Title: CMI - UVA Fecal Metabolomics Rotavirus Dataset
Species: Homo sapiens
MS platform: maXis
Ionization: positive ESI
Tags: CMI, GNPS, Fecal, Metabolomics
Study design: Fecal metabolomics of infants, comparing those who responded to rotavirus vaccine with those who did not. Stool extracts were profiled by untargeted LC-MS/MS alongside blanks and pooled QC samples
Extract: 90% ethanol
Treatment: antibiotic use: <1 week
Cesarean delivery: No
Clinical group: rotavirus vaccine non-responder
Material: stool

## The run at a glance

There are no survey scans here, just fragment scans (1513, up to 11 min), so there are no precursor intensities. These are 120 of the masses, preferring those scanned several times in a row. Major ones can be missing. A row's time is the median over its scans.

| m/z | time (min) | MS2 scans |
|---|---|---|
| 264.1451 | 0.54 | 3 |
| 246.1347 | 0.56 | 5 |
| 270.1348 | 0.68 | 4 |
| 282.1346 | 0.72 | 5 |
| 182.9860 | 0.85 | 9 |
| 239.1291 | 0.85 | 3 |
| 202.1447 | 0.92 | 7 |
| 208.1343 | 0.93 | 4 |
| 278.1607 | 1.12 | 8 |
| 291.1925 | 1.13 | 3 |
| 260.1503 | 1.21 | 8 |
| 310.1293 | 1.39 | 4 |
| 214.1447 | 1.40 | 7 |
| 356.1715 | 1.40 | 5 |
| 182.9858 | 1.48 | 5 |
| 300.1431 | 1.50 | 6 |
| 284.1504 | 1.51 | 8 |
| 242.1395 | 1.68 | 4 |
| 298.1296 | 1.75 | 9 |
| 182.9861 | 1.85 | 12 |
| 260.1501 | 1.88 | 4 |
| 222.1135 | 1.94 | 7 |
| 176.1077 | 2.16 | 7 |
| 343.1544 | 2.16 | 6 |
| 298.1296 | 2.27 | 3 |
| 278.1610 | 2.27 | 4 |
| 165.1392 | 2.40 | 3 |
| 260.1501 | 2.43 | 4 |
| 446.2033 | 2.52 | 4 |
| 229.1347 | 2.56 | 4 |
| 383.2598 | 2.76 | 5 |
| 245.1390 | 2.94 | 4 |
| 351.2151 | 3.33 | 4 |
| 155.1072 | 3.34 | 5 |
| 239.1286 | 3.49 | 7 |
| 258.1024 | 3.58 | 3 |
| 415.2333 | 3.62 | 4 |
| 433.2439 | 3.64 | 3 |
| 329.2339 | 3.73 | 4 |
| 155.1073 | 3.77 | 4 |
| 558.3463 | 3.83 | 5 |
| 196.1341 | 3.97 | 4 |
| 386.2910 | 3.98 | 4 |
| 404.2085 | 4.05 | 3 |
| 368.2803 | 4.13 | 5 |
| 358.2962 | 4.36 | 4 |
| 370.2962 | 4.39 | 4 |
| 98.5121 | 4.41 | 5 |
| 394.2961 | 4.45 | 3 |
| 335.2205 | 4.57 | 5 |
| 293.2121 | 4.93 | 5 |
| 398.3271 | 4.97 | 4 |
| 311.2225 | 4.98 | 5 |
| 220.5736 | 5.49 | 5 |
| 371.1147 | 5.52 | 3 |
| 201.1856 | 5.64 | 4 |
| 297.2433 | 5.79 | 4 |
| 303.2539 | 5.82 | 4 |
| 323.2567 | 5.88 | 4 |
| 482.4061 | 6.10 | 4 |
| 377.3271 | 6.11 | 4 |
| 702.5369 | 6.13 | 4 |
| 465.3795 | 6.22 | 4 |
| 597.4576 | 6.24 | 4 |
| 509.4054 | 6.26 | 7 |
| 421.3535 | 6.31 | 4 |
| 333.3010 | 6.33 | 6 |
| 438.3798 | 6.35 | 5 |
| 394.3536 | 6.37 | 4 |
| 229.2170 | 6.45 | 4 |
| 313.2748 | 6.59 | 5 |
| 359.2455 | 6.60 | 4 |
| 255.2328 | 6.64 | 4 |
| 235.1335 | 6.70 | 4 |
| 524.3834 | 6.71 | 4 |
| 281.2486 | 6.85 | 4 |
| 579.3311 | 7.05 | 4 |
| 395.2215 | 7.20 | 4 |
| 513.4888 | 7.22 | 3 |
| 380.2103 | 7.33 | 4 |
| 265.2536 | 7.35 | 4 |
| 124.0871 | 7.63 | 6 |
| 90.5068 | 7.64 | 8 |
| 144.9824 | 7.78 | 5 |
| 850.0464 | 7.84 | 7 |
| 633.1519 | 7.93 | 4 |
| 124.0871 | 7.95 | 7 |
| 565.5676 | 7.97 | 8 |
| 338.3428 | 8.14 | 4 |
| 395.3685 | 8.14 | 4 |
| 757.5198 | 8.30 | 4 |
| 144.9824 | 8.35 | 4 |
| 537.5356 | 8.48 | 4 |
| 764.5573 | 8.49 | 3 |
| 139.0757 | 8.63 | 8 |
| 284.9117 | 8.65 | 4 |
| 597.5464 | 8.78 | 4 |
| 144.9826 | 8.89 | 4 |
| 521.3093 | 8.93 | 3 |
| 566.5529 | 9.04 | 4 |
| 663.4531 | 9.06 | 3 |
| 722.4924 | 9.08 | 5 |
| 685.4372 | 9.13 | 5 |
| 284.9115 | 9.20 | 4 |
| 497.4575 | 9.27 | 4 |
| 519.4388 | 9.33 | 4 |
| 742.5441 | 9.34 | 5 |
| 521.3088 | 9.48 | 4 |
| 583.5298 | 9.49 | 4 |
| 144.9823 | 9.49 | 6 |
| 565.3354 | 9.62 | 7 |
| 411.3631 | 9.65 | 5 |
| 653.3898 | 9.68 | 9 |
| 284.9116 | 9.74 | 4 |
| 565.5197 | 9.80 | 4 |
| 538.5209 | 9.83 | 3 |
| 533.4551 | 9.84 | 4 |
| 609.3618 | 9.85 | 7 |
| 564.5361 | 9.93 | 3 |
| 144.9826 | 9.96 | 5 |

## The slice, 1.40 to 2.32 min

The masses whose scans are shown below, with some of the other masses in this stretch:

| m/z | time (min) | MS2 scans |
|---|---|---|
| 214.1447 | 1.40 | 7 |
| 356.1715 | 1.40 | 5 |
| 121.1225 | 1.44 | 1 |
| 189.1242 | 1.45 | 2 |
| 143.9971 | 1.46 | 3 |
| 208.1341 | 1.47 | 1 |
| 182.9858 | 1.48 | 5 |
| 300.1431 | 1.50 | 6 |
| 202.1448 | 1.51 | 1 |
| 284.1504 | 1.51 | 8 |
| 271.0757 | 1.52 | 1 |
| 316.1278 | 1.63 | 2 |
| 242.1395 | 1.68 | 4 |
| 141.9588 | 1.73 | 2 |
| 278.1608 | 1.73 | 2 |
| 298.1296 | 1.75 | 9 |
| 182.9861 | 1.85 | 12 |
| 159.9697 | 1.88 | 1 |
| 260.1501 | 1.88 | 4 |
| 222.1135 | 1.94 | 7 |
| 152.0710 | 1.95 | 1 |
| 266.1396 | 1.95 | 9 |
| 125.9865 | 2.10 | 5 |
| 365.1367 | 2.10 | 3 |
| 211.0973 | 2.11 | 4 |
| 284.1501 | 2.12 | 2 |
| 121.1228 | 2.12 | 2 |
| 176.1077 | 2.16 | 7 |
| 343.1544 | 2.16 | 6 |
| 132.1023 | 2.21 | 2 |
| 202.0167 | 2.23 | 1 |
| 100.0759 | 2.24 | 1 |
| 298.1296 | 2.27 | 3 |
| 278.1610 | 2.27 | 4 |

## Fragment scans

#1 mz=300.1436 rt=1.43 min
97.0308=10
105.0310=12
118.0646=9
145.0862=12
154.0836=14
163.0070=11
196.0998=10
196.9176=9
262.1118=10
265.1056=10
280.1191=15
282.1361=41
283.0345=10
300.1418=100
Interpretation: Precursor loses H2O + NH3 to 265.1056. By mass alone: 145.0862 C7H13O3+.

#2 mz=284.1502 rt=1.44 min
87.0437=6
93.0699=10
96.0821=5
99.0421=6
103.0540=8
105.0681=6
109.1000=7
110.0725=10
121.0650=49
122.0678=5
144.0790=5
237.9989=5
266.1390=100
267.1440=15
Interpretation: Ion C14H22NO5+, likely [M+H]+ of C14H21NO5; structure open. (p = 0.84).
Annotated peaks: 266.1390 C14H20NO4+ loss of H2O; 121.0650 C8H9O+; 103.0540 C8H7+; 93.0699 C7H9+; 87.0437 C4H7O2+

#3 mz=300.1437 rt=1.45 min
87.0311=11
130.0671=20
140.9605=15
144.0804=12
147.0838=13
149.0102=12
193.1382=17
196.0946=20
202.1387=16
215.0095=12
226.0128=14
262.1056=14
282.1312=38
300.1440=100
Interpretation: Unassigned.

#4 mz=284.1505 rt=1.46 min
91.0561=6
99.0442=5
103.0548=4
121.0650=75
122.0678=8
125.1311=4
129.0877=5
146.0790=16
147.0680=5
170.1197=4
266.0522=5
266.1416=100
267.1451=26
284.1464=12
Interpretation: Ion formula probably C14H22NO5+. A better scan would help confirm this.

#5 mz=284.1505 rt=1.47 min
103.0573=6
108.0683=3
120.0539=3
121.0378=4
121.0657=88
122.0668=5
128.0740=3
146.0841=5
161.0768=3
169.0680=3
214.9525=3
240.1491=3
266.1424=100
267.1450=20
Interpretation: Ion formula probably C14H22NO5+. A better scan would help confirm this.

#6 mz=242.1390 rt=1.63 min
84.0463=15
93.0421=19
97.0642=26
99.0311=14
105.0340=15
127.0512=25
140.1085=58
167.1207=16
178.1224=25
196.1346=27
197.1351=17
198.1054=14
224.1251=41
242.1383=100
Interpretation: Ion formula probably C12H20NO4+. Some main peaks are unassigned, so the spectrum may be mixed.

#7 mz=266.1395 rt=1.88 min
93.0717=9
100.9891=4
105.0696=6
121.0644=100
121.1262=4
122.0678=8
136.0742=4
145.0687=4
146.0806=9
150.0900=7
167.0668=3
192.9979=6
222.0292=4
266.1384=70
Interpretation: The ion is C14H20NO4+. (p = 0.98).
Annotated peaks: 266.1384 precursor; 146.0806 C6H12NO3+; 121.0644 C8H9O+; 105.0696 C8H9+

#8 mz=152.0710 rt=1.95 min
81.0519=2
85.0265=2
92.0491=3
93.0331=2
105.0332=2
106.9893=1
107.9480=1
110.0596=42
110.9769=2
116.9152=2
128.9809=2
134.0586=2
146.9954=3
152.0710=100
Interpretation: Precursor loses C2H2O to 110.0596. By mass alone: 92.0491 C6H6N+.

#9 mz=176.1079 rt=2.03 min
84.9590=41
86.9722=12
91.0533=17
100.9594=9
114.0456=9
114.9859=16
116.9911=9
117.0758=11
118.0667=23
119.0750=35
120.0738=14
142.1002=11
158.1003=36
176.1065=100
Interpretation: The ion is C11H14NO+. A better scan would help confirm this. Some main peaks are unassigned, so the spectrum may be mixed.

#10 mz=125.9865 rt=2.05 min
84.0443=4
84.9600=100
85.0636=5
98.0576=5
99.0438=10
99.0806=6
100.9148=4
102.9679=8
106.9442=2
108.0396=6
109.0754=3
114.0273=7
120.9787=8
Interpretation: Probably not a sample metabolite as such: calcium adduct ion, CaC3H4NO2+. (p = 0.65)

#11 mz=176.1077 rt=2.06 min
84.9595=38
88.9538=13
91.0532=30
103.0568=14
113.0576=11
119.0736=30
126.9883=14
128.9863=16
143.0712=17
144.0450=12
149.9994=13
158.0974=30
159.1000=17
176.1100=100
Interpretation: Precursor loses H2O to 158.0974.

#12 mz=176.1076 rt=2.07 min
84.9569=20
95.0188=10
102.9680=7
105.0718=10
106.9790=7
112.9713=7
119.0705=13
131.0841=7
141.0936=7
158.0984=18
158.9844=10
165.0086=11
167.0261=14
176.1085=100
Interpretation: Ion C11H14NO+, likely [M+H]+ of C11H13NO; structure open.

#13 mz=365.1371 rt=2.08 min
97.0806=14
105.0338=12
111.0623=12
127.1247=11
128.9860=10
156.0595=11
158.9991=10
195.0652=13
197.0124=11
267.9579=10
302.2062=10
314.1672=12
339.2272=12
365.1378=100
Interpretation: The ion is C20H22NaO5+. This ion alone may not settle the call.

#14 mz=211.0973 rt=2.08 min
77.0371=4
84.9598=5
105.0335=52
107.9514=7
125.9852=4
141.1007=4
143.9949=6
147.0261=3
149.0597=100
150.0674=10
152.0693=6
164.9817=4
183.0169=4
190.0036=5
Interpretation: Ion C11H15O4+, likely [M+H]+ of C11H14O4; structure open. A better scan would help confirm this. (p = 0.91).
Ranked candidates for C11H14O4 [M+H]+: 2-(2-Hydroxyethoxy)ethyl benzoate, O=C(OCCOCCO)c1ccccc1, p=0.39; 2-(methoxymethoxy)ethyl benzoate, COCOCCOC(=O)c1ccccc1, p=0.14; something else, p=0.47
Annotated peaks: 150.0674 C9H10O2+•; 149.0597 C9H9O2+ loss of C2H6O2; 105.0335 C7H5O+

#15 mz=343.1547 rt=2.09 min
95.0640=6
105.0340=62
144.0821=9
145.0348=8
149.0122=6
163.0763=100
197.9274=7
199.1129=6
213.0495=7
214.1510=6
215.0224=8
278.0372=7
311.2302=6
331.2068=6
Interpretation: [M+H]+ of C20H22O5; probably Di(propylene glycol) dibenzoate, CC(COCC(C)OC(=O)c1ccccc1)OC(=O)c1ccccc1 or a near isomer. (p = 0.75).
Ranked candidates for C20H22O5 [M+H]+: Di(propylene glycol) dibenzoate, CC(COCC(C)OC(=O)c1ccccc1)OC(=O)c1ccccc1, p=0.42; 2-(2-benzoyloxypropoxy)propyl benzoate, CC(COC(=O)c1ccccc1)OCC(C)OC(=O)c1ccccc1, p=0.24; 3-(3-benzoyloxypropoxy)propyl benzoate, O=C(OCCCOCCCOC(=O)c1ccccc1)c1ccccc1, p=0.09; something else, p=0.25
Annotated peaks: 199.1129 C14H15O+; 163.0763 C10H11O2+; 105.0340 C7H5O+

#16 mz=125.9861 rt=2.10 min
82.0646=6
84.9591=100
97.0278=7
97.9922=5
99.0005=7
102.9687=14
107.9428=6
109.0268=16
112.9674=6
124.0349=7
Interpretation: Probably not a sample metabolite as such: calcium adduct ion, CaC3H4NO2+. (p = 0.65)

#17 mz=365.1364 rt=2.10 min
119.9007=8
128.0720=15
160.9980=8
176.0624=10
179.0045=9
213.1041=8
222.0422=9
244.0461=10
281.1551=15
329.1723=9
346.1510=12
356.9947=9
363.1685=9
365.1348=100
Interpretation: Ion formula probably C20H22NaO5+. A better scan would help confirm this.

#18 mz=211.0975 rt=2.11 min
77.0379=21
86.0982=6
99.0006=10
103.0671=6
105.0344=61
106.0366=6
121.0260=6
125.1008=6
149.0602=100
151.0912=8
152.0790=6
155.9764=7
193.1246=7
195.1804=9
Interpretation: Ion C11H15O4+, likely [M+H]+ of C11H14O4; structure open. (p = 0.88). Class: Benzene and substituted derivatives.
Ranked candidates for C11H14O4 [M+H]+: 2-(2-Hydroxyethoxy)ethyl benzoate, O=C(OCCOCCO)c1ccccc1, p=0.38; 2-(methoxymethoxy)ethyl benzoate, COCOCCOC(=O)c1ccccc1, p=0.12; something else, p=0.50
Annotated peaks: 149.0602 C9H9O2+ loss of C2H6O2; 105.0344 C7H5O+; 77.0379 C6H5+

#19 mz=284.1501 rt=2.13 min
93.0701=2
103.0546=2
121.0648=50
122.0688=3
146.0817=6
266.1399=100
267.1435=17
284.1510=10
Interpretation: Ion C14H22NO5+, likely [M+H]+ of C14H21NO5; structure open. (p = 0.91).
Annotated peaks: 284.1510 precursor; 266.1399 C14H20NO4+ loss of H2O; 146.0817 C6H12NO3+; 121.0648 C8H9O+

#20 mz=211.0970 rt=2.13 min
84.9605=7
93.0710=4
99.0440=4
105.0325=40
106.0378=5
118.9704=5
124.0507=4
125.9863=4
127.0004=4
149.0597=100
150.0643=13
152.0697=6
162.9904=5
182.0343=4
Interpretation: Ion C11H15O4+, likely [M+H]+ of C11H14O4; structure open. A better scan would help confirm this. (p = 0.91).
Ranked candidates for C11H14O4 [M+H]+: 2-(2-Hydroxyethoxy)ethyl benzoate, O=C(OCCOCCO)c1ccccc1, p=0.39; 2-(methoxymethoxy)ethyl benzoate, COCOCCOC(=O)c1ccccc1, p=0.14; something else, p=0.47
Annotated peaks: 149.0597 C9H9O2+ loss of C2H6O2; 99.0440 C5H7O2+; 93.0710 C7H9+

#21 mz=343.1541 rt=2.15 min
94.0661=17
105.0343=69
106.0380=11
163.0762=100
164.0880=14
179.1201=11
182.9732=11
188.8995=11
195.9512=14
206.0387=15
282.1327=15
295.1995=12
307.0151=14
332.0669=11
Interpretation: [M+H]+ of C20H22O5; a weak lead is Di(propylene glycol) dibenzoate, CC(COCC(C)OC(=O)c1ccccc1)OC(=O)c1ccccc1 or something close to it.

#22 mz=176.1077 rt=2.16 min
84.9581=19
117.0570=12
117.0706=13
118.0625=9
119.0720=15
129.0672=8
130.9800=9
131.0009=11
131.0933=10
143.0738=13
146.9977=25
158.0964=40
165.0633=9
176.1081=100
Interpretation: Ion C11H14NO+, likely [M+H]+ of C11H13NO; structure open.

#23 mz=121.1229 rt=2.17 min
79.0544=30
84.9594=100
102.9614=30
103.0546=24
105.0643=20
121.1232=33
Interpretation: The ion is C6H17O2+. This ion alone may not settle the call.

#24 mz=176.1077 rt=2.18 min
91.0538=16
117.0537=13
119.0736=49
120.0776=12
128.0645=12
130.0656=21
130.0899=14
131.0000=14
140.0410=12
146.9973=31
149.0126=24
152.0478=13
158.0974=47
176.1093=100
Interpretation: Precursor loses H2O to 158.0974, C2H6O to 130.0656. By mass alone: 130.0656 C9H8N+, 91.0538 C7H7+. Commonly read as 130.0656 (indole methylene), 91.0538 (benzyl or tropylium), though other structures fit.

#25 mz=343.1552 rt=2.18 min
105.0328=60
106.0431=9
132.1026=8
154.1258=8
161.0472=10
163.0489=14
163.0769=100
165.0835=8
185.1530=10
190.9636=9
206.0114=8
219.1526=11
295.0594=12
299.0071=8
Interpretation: Ion formula probably C20H23O5+.

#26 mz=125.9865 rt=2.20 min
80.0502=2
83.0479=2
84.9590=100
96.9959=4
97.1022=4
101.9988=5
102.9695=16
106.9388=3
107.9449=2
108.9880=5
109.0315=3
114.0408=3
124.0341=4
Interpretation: Probably not a sample metabolite as such: calcium adduct ion, CaC3H4NO2+. (p = 0.65)

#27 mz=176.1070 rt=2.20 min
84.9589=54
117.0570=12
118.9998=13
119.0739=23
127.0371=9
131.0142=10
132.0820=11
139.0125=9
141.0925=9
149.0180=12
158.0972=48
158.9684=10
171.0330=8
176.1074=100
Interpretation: Ion formula probably C11H14NO+. A better scan would help confirm this.

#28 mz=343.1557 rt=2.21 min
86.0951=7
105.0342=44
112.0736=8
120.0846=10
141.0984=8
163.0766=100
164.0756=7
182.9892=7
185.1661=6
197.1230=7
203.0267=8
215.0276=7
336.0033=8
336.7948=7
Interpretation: [M+H]+ of C20H22O5; best candidate, uncertain: Di(propylene glycol) dibenzoate, CC(COCC(C)OC(=O)c1ccccc1)OC(=O)c1ccccc1. (p = 0.52).
Ranked candidates for C20H22O5 [M+H]+: Di(propylene glycol) dibenzoate, CC(COCC(C)OC(=O)c1ccccc1)OC(=O)c1ccccc1, p=0.52; 3-(3-benzoyloxypropoxy)propyl benzoate, O=C(OCCCOCCCOC(=O)c1ccccc1)c1ccccc1, p=0.07; 2-(2-benzoyloxypropoxy)propyl benzoate, CC(COC(=O)c1ccccc1)OCC(C)OC(=O)c1ccccc1, p=0.06; something else, p=0.35
Annotated peaks: 163.0766 C10H11O2+; 105.0342 C7H5O+

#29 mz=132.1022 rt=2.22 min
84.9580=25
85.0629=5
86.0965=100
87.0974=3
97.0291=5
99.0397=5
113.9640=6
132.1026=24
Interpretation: [M+H]+ of C6H13NO2; a weak lead is Leucine, CC(C)CC(N)C(=O)O or something close to it. (p = 0.60). Class: Carboxylic acids and derivatives.
Annotated peaks: 132.1026 precursor; 86.0965 C5H12N+ loss of CH2O2

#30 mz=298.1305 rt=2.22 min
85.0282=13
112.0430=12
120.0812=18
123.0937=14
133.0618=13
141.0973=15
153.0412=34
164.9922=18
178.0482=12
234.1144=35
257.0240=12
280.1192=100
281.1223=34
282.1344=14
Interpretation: The ion is C14H20NO6+. A better scan would help confirm this.

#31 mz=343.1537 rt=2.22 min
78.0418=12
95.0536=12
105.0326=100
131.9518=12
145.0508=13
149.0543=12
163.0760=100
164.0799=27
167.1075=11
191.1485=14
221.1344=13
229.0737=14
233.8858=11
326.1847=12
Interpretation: The ion is C20H23O5+. A better scan would help confirm this.

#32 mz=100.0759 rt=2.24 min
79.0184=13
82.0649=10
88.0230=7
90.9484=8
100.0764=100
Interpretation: Ion C5H10NO+, likely [M+H]+ of C5H9NO; structure open.

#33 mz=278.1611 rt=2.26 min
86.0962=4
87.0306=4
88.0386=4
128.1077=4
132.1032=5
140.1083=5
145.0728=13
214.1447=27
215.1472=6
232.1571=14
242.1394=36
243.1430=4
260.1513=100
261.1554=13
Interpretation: Ion formula probably C12H24NO6+. A better scan would help confirm this.

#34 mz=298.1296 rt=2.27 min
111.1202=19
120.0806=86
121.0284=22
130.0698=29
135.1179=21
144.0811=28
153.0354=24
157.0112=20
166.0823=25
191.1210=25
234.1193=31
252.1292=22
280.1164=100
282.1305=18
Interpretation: Ion formula probably C14H20NO6+. A better scan would help confirm this.

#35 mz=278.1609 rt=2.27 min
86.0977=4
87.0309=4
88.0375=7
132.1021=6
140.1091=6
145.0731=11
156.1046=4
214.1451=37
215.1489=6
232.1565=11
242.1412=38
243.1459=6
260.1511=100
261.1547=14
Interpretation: Ion formula probably C12H24NO6+. A better scan would help confirm this.

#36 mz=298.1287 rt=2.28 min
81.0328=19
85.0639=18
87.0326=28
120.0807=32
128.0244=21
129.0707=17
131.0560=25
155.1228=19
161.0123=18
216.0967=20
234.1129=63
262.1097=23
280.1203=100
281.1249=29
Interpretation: The ion is C14H20NO6+. A better scan would help confirm this.

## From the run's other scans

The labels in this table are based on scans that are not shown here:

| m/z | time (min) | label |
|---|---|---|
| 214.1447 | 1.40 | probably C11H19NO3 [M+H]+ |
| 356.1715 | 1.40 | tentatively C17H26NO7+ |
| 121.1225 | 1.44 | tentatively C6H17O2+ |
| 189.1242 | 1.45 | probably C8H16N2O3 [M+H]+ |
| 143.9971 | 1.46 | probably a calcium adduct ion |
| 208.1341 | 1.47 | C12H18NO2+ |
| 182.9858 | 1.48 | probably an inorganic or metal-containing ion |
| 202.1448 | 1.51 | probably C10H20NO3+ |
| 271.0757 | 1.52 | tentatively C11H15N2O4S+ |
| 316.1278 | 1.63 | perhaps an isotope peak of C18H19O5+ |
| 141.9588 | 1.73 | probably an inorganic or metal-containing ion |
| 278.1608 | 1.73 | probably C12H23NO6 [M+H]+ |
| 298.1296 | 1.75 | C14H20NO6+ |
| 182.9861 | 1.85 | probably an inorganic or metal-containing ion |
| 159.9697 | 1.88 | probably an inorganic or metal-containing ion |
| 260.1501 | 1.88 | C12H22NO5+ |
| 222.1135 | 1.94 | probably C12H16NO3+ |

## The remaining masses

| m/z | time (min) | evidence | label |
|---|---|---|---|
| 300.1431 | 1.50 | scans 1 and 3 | unlabelled |
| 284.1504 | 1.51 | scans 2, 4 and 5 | probably C14H21NO5 [M+H]+ |
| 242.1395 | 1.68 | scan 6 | tentatively C12H20NO4+ (the spectrum may be mixed) |
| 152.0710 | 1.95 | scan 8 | unlabelled |
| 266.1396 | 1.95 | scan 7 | C14H20NO4+ |
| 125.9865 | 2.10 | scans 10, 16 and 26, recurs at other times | probably a calcium adduct ion (perhaps background, or a peak's tail) |
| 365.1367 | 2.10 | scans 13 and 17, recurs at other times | probably C20H22NaO5+ (perhaps background, or a peak's tail) |
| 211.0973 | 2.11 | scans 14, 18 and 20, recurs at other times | probably C11H14O4 [M+H]+ (perhaps background, or a peak's tail) |
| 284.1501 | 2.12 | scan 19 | probably C14H21NO5 [M+H]+ |
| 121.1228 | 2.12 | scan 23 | probably C6H17O2+ |
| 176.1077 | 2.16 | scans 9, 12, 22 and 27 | probably C11H13NO [M+H]+ |
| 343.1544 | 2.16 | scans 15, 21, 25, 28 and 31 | likely Di(propylene glycol) dibenzoate or an isomer, C20H22O5 [M+H]+, usually a lab contaminant |
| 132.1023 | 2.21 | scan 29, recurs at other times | tentatively Leucine or an isomer, C6H13NO2 [M+H]+ (perhaps background, or a peak's tail) |
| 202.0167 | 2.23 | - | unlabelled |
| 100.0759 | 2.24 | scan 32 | probably C5H9NO [M+H]+ |
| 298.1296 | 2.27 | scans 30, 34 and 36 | probably C14H20NO6+ |
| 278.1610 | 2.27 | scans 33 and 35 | tentatively C12H24NO6+ |